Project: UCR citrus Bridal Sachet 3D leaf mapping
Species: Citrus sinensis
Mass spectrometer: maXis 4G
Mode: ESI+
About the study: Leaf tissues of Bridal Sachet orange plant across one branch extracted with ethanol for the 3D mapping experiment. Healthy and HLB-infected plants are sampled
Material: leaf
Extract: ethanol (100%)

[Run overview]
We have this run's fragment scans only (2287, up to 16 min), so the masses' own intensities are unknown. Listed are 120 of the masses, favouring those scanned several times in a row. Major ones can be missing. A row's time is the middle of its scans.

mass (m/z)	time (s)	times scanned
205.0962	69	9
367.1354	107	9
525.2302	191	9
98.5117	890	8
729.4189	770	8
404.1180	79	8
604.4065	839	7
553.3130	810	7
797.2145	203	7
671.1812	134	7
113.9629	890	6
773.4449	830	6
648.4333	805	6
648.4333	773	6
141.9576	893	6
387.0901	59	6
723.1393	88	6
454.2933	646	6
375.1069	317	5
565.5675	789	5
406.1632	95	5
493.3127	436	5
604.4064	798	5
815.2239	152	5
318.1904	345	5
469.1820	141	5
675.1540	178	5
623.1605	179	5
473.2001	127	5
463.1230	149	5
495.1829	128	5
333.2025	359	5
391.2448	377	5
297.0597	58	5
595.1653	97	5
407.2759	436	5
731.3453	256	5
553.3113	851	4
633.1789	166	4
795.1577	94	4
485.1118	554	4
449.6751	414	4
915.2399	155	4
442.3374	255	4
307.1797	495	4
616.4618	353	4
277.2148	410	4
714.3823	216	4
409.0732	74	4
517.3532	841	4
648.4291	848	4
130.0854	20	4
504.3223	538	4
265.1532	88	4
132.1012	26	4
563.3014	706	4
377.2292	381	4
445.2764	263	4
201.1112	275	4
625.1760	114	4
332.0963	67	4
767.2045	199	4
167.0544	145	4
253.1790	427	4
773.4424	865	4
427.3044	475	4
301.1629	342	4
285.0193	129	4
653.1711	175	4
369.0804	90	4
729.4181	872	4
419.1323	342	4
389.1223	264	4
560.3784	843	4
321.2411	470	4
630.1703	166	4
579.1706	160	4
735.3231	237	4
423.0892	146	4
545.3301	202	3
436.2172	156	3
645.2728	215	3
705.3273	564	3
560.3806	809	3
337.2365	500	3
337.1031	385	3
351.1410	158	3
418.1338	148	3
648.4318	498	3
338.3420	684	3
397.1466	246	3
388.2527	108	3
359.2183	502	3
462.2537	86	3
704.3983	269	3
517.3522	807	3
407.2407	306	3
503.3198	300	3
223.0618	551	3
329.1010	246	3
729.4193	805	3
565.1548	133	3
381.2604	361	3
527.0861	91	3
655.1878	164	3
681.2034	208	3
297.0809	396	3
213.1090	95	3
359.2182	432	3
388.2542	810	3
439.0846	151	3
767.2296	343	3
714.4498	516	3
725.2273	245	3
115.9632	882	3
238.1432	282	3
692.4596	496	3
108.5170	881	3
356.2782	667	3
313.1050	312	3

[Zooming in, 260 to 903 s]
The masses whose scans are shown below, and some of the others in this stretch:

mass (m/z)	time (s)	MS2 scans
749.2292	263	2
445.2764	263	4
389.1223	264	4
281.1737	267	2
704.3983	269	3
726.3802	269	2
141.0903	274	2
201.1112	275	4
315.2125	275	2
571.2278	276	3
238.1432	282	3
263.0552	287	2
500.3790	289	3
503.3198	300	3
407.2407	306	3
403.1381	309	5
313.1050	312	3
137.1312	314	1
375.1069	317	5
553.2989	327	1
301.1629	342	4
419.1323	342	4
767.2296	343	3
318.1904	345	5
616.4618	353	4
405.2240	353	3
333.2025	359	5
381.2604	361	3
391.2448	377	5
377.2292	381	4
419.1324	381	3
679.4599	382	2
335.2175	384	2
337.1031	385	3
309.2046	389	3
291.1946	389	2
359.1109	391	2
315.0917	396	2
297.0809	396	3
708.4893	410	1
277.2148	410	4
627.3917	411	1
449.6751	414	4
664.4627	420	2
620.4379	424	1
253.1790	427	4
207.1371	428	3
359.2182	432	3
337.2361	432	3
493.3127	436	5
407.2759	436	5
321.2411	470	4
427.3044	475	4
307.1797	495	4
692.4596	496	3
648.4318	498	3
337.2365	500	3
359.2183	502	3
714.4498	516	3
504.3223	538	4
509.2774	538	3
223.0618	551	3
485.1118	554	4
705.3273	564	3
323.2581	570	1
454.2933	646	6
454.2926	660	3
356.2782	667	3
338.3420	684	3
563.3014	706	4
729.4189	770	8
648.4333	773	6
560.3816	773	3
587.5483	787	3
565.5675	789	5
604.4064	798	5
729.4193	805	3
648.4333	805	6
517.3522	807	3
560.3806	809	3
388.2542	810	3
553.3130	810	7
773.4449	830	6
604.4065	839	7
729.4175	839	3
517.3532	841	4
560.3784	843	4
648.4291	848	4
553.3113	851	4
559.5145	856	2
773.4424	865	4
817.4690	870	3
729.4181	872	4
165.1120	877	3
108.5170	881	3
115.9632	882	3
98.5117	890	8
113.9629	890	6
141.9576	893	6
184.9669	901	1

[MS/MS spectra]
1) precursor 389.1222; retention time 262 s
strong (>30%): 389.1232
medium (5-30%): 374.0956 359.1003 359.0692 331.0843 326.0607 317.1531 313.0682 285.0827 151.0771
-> Ion formula C20H21O8+; adduct and structure open. This scan alone may not settle the call.

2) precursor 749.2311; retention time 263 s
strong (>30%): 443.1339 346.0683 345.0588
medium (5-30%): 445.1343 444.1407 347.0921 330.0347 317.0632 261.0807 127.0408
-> Best ion formula, uncertain: C35H41O18+. Estimated probability 0.81.
Peak formulas, by exact mass:
261.0807 C7H17O10+
317.0632 C16H13O7+
345.0588 C17H13O8+
347.0921 C21H15O5+
445.1343 C19H25O12+

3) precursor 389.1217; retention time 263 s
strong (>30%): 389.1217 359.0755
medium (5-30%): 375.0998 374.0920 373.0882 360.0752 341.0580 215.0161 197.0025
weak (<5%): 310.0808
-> C20H21O8+; most likely C20H20O8 as [M+H]+. No structure assigned. Estimated probability 0.89. Likely class: Flavonoids. This scan alone may not settle the call.
Peak formulas, by exact mass:
215.0161 C8H7O7+
359.0755 C18H15O8+
373.0882 C19H17O8+
389.1217 precursor
Ranked candidates for C20H20O8 [M+H]+:
5-Demethylnobiletin, COc1ccc(-c2cc(=O)c3c(O)c(OC)c(OC)c(OC)c3o2)cc1OC, p=0.06
4'-hydroxy-3',5,6,7,8-pentamethoxyflavone, COc1cc(-c2cc(=O)c3c(OC)c(OC)c(OC)c(OC)c3o2)ccc1O, p=0.04
COc1cc2oc(-c3ccc(OC)c(OC)c3O)c(OC)c(=O)c2cc1OC, p=0.03
UNII-8YB4C23QVN, COc1ccc(-c2cc(=O)c3c(OC)c(OC)c(O)c(OC)c3o2)cc1OC, p=0.03
something else, p=0.84

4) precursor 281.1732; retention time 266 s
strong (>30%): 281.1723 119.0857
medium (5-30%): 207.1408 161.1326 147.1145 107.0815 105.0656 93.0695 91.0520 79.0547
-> Fragments with one fitting formula: 161.1326 C12H17+, 119.0857 C9H11+, 79.0547 C6H7+. No confident formula. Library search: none.

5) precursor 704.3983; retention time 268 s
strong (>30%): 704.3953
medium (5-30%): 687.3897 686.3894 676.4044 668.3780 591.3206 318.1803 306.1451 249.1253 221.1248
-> C34H54N7O9+; most likely C34H53N7O9 as [M+H]+. No structure assigned. Estimated probability 0.85. Likely class: Carboxylic acids and derivatives.
Peak formulas, by exact mass:
221.1248 C7H17N4O4+
249.1253 C18H17O+
318.1803 C17H24N3O3+
668.3780 C34H50N7O7+
676.4044 C33H54N7O8+
686.3894 C34H52N7O8+
704.3953 precursor

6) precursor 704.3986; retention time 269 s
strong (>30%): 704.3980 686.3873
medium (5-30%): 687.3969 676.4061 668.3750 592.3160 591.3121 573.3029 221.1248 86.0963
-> C34H54N7O9+; most likely C34H53N7O9 as [M+H]+. No structure assigned. Estimated probability 0.86.
Peak formulas, by exact mass:
86.0963 C5H12N+
221.1248 C7H17N4O4+
668.3750 C34H50N7O7+
676.4061 C33H54N7O8+
686.3873 C34H52N7O8+
704.3980 precursor

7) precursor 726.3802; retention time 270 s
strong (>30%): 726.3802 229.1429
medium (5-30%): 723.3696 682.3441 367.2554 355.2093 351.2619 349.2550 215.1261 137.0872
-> Elutes with scan 5, and together they fit one molecule, C34H53N7O9, as [M+H]+ there and [M+Na]+ here. So this ion is probably C34H53N7NaO9+.
Peak formulas, by exact mass:
682.3441 C33H49N5NaO9+
726.3802 precursor

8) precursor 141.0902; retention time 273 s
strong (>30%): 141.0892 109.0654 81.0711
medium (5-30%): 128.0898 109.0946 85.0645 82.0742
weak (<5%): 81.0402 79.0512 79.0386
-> Ion formula C8H13O2+; adduct and structure open. Estimated probability 1.00.
Peak formulas, by exact mass:
81.0711 C6H9+
85.0645 C5H9O+
109.0654 C7H9O+
141.0892 precursor

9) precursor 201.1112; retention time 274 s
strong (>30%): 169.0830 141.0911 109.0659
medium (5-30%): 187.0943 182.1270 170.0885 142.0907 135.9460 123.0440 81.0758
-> C10H17O4+; most likely C10H16O4 as [M+H]+. No structure assigned. This scan alone may not settle the call. Estimated probability 0.84.
Peak formulas, by exact mass:
109.0659 C7H9O+
123.0440 C7H7O2+
141.0911 C8H13O2+
187.0943 C9H15O4+
Ranked candidates for C10H16O4 [M+H]+:
dimethyl cyclohexane-1,1-dicarboxylate, COC(=O)C1(C(=O)OC)CCCCC1, p=0.06
dimethyl cyclohexanedicarboxylate, COC(=O)C1CCC(C(=O)OC)CC1, p=0.06
something else, p=0.88

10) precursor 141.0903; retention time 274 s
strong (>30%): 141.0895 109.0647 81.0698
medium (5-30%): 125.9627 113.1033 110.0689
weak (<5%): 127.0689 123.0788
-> C8H13O2+; most likely C8H12O2 as [M+H]+. No structure assigned. Estimated probability 0.71.
Peak formulas, by exact mass:
81.0698 C6H9+
109.0647 C7H9O+
123.0788 C8H11O+
141.0895 precursor
Ranked candidates for C8H12O2 [M+H]+:
C=CC1C(C)C1C(=O)OC, p=0.07
methyl spiro[2.3]hexane-6-carboxylate, COC(=O)C1CCC12CC2, p=0.07
6-(methoxymethyl)bicyclo[3.1.0]hexan-3-one, COCC1C2CC(=O)CC12, p=0.06
7-methoxybicyclo[3.2.0]heptan-2-one, COC1CC2CCC(=O)C21, p=0.05
2-methoxy-3,4-dimethylcyclopent-2-en-1-one, COC1=C(C)C(C)CC1=O, p=0.05
something else, p=0.70

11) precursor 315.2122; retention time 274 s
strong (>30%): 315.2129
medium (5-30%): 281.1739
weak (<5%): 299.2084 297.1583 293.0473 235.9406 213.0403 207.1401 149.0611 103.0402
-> Ion formula C15H32NaO5+; adduct and structure open. This ion alone may not settle the call.

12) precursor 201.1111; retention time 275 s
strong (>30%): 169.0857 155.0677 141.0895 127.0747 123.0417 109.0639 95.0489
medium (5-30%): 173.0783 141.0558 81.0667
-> C10H17O4+; most likely C10H16O4 as [M+H]+. No structure assigned. This scan alone may not settle the call. Estimated probability 0.92.
Peak formulas, by exact mass:
95.0489 C6H7O+
109.0639 C7H9O+
127.0747 C7H11O2+
141.0895 C8H13O2+
169.0857 C9H13O3+
Ranked candidates for C10H16O4 [M+H]+:
dimethyl cyclohexanedicarboxylate, COC(=O)C1CCC(C(=O)OC)CC1, p=0.19
dimethyl cyclohexane-1,1-dicarboxylate, COC(=O)C1(C(=O)OC)CCCCC1, p=0.07
dimethyl (1R,2R)-cyclohexane-1,2-dicarboxylate, COC(=O)C1CCCCC1C(=O)OC, p=0.03
dimethyl 3-methylcyclopentane-1,1-dicarboxylate, COC(=O)C1(C(=O)OC)CCC(C)C1, p=0.03
something else, p=0.68

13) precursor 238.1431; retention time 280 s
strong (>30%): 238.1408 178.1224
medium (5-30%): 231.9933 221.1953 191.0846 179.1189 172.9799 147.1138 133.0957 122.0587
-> Ion formula C13H20NO3+; adduct and structure open. This scan alone may not settle the call.

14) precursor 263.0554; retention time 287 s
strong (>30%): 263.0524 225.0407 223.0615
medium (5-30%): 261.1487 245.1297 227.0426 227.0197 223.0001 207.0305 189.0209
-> Likely siloxane background ion. This scan alone may not settle the call. Estimated probability 0.93.

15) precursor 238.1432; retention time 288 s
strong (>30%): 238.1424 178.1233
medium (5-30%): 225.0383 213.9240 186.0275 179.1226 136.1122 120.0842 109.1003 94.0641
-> C13H20NO3+; most likely C13H19NO3 as [M+H]+. No structure assigned. This scan alone may not settle the call. Estimated probability 0.82.
Peak formulas, by exact mass:
94.0641 C6H8N+
109.1003 C8H13+
136.1122 C9H14N+
178.1233 C11H16NO+
238.1424 precursor

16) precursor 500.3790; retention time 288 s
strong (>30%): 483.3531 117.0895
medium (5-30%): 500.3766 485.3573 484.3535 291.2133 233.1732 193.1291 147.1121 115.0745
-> [M+NH4]+ of C24H50O9; a weak lead is PPG (8), CC(O)COC(C)COC(C)COC(C)COC(C)COC(C)COC(C)COC(C)CO or something close to it.

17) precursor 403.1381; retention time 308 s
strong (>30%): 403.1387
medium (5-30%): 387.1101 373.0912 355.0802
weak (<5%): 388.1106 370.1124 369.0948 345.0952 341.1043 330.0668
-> C21H23O8+; most likely C21H22O8 as [M+H]+. No structure assigned. Estimated probability 1.00.
Peak formulas, by exact mass:
345.0952 C18H17O7+
355.0802 C19H15O7+
369.0948 C20H17O7+
373.0912 C19H17O8+
403.1387 precursor
Ranked candidates for C21H22O8 [M+H]+:
Hexamethylquercetagetin, COc1ccc(-c2oc3cc(OC)c(OC)c(OC)c3c(=O)c2OC)cc1OC, p=0.16
5,6,7-trimethoxy-4-(3,4,5-trimethoxyphenyl)chromen-2-one, COc1cc(-c2cc(=O)oc3cc(OC)c(OC)c(OC)c23)cc(OC)c1OC, p=0.05
Bannamurpanisin, COc1cc(-c2cc(=O)c3c(OC)cc(OC)c(OC)c3o2)cc(OC)c1OC, p=0.04
something else, p=0.75

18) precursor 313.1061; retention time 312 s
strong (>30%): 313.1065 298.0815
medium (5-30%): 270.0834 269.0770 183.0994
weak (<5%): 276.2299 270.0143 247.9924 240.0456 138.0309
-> C18H17O5+; most likely C18H16O5 as [M+H]+. No structure assigned. Estimated probability 0.93. Likely class: Flavonoids.
Ranked candidates for C18H16O5 [M+H]+:
2-(4-hydroxyphenyl)-3,7-dimethoxy-5-methylchromen-4-one, COc1cc(C)c2c(=O)c(OC)c(-c3ccc(O)cc3)oc2c1, p=0.11
8-Demethyleucalyptin, COc1ccc(-c2cc(=O)c3c(O)c(C)c(OC)cc3o2)cc1, p=0.09
something else, p=0.80

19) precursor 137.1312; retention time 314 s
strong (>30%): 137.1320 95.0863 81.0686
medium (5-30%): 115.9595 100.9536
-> Ion formula C10H17+; adduct and structure open. Estimated probability 0.95.
Peak formulas, by exact mass:
81.0686 C6H9+
95.0863 C7H11+
137.1320 precursor

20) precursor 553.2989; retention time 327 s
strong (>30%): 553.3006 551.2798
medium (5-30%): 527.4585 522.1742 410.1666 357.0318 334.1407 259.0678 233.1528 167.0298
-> No confident formula. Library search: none.

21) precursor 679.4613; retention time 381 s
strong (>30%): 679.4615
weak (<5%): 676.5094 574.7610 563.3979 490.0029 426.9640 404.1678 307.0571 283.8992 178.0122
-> Ion formula C33H68NaO12+; adduct and structure open. This ion alone may not settle the call.

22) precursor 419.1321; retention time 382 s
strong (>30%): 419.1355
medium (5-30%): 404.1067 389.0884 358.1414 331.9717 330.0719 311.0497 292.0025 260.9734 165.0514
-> Ion formula C21H23O9+; adduct and structure open. This scan alone may not settle the call.

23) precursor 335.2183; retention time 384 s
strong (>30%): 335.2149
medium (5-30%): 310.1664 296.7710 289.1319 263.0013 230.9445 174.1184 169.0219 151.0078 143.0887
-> Best ion formula, uncertain: C18H32NaO4+. This scan alone may not settle the call.

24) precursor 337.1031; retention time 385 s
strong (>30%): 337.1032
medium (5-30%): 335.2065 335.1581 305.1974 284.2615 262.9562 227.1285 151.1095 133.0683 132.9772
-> Best ion formula, uncertain: C18H18NaO5+. This ion alone may not settle the call.

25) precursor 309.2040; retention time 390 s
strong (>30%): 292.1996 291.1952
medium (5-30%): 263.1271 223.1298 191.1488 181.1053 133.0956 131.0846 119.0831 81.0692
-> C18H29O4+; most likely C18H28O4 as [M+H]+. No structure assigned. This scan alone may not settle the call. Estimated probability 0.76.
Peak formulas, by exact mass:
81.0692 C6H9+
131.0846 C10H11+
223.1298 C13H19O3+
291.1952 C18H27O3+

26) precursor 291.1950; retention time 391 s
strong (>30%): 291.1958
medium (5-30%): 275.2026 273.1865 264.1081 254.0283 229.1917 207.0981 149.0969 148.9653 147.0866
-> Best ion formula, uncertain: C18H27O3+. This scan alone may not settle the call.

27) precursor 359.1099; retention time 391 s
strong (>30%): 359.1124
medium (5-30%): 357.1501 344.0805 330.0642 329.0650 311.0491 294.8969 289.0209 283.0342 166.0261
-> C19H19O7+; most likely C19H18O7 as [M+H]+. No structure assigned.

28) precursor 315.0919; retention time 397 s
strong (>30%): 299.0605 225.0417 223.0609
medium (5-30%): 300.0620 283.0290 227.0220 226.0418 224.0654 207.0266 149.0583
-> Likely siloxane background ion. Estimated probability 0.95.

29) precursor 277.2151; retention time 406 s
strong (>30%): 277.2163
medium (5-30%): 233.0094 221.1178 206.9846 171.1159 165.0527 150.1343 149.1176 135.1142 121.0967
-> Ion formula C18H29O2+; adduct and structure open. This scan alone may not settle the call.

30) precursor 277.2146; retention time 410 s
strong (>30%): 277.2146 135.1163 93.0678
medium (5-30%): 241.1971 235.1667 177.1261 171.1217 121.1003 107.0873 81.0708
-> Best ion formula, uncertain: C18H29O2+.

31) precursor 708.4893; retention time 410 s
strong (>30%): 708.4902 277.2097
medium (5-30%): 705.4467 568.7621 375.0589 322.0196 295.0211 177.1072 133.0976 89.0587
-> Ion formula C36H70NO12+; adduct and structure open. This scan alone may not settle the call. Much of the strong signal is not assigned to this ion.

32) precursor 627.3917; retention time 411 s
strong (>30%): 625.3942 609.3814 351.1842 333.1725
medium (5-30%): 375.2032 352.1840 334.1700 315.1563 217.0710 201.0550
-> Mass differences fit H2O to 609.3814. No confident formula. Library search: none.

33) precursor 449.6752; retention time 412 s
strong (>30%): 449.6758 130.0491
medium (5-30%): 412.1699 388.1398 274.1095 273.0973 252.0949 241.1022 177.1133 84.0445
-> Fragments with one fitting formula: 84.0445 C4H6NO+. No confident formula. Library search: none.

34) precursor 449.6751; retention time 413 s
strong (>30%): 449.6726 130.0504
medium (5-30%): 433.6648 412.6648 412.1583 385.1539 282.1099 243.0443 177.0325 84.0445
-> Fragments with one fitting formula: 84.0445 C4H6NO+. No confident formula. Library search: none.

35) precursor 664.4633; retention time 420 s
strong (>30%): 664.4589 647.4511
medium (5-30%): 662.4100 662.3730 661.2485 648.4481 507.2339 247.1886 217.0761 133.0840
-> Ion formula C34H66NO11+; adduct and structure open. This scan alone may not settle the call.

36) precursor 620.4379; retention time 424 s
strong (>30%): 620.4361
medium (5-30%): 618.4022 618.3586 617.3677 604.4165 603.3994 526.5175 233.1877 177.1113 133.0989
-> Best ion formula, uncertain: C32H62NO10+. This scan alone may not settle the call.

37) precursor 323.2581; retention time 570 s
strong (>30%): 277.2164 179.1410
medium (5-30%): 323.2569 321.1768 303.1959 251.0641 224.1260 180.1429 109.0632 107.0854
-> C20H35O3+; most likely C20H34O3 as [M+H]+. No structure assigned. Estimated probability 0.92.
Peak formulas, by exact mass:
107.0854 C8H11+
109.0632 C7H9O+
179.1410 C12H19O+
277.2164 C18H29O2+
323.2569 precursor

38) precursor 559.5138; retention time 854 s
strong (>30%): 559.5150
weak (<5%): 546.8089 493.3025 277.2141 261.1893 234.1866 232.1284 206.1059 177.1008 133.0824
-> Ion formula C34H68N2NaO2+; adduct and structure open. This ion alone may not settle the call.

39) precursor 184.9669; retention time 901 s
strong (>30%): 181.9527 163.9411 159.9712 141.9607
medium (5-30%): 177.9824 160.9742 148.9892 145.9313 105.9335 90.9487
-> Mass differences fit HCl to 148.9892, HNCO to 141.9607. No confident formula. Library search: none.

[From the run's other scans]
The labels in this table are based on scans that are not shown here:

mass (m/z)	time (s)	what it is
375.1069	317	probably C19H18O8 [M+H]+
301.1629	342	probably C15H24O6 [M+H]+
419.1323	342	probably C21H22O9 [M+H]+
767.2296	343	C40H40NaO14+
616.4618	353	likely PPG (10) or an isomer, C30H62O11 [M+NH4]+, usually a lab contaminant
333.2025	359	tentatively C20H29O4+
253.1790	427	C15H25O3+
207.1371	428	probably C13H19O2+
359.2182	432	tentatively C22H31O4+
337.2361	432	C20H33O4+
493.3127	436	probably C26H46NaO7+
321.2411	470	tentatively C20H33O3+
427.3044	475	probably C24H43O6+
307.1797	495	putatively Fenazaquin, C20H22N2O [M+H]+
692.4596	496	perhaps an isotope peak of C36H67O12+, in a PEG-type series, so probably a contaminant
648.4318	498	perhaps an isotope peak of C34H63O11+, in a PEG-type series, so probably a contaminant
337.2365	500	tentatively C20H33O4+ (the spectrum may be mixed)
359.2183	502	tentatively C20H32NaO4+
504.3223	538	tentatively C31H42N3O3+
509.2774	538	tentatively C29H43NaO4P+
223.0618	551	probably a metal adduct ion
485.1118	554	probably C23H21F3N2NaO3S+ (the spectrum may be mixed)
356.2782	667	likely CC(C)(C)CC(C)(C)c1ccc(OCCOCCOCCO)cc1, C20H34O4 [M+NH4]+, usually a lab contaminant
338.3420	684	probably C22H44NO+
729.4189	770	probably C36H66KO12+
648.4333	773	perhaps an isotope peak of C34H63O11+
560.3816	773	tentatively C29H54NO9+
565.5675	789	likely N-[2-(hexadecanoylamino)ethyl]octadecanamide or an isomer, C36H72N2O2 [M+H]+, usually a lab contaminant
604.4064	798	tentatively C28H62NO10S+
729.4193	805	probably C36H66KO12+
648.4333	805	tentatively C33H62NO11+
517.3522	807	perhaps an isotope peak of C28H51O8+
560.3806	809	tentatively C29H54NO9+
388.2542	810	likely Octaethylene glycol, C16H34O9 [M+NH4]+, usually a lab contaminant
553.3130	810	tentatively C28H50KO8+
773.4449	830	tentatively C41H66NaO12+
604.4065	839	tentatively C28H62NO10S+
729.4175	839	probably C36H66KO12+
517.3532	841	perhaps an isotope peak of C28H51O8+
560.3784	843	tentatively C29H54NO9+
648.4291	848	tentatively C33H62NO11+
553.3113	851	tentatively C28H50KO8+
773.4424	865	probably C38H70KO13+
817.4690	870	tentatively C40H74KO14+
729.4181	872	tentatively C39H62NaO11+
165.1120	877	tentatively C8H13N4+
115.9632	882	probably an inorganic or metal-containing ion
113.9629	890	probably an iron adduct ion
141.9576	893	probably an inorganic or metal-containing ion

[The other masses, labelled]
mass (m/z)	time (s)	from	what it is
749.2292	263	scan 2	tentatively C35H41O18+
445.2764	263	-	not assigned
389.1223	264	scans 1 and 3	probably C20H20O8 [M+H]+
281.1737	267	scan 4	not assigned
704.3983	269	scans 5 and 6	probably C34H53N7O9 [M+H]+
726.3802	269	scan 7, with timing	probably [M+Na]+ of the molecule that gives 704.3983 (C34H53N7O9)
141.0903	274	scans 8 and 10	probably C8H12O2 [M+H]+
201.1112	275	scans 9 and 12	probably C10H16O4 [M+H]+
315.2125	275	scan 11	probably C15H32NaO5+
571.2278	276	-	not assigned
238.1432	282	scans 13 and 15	probably C13H19NO3 [M+H]+
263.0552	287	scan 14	probably a siloxane background ion
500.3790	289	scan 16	tentatively PPG (8) or an isomer, C24H50O9 [M+NH4]+, usually a lab contaminant
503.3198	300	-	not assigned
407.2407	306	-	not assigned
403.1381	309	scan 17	probably C21H22O8 [M+H]+
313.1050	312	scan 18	probably C18H16O5 [M+H]+
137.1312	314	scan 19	C10H17+
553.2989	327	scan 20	not assigned
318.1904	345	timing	probably [M+NH4]+ of the molecule that gives 301.1629 (C15H24O6)
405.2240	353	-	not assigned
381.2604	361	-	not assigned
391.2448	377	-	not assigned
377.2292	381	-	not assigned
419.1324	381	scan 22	probably C21H23O9+
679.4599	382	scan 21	probably C33H68NaO12+
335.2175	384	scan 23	tentatively C18H32NaO4+
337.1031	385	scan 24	tentatively C18H18NaO5+
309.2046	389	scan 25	probably C18H28O4 [M+H]+
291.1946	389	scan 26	tentatively C18H27O3+
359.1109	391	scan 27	probably C19H18O7 [M+H]+
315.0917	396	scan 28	probably a siloxane background ion
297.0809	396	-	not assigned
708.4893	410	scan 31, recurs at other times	probably C36H70NO12+ (the spectrum may be mixed) (perhaps background, or a peak's tail)
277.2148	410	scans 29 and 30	probably C18H29O2+
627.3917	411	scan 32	not assigned
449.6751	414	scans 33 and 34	not assigned
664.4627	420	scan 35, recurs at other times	probably C34H66NO11+ (perhaps background, or a peak's tail)
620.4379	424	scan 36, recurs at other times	tentatively C32H62NO10+ (perhaps background, or a peak's tail)
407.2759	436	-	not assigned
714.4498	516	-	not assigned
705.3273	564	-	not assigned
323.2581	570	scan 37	probably C20H34O3 [M+H]+
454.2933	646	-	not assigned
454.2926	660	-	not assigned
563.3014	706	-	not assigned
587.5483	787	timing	probably [M+Na]+ of the molecule that gives 565.5675 (likely N-[2-(hexadecanoylamino)ethyl]octadecanamide or an isomer), usually a lab contaminant
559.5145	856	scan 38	probably C34H68N2NaO2+
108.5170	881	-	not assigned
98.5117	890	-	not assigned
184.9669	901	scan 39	not assigned

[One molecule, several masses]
- At 269 s, 2 masses probably come from one molecule, C34H53N7O9: 704.3983 [M+H]+ and 726.3802 [M+Na]+.
- At 342 s, 2 masses probably come from one molecule, C15H24O6: 301.1629 [M+H]+ and 318.1904 [M+NH4]+.
- At 789 s, 2 masses probably come from one molecule, likely N-[2-(hexadecanoylamino)ethyl]octadecanamide or an isomer (C36H72N2O2), usually a lab contaminant: 565.5675 [M+H]+ and 587.5483 [M+Na]+.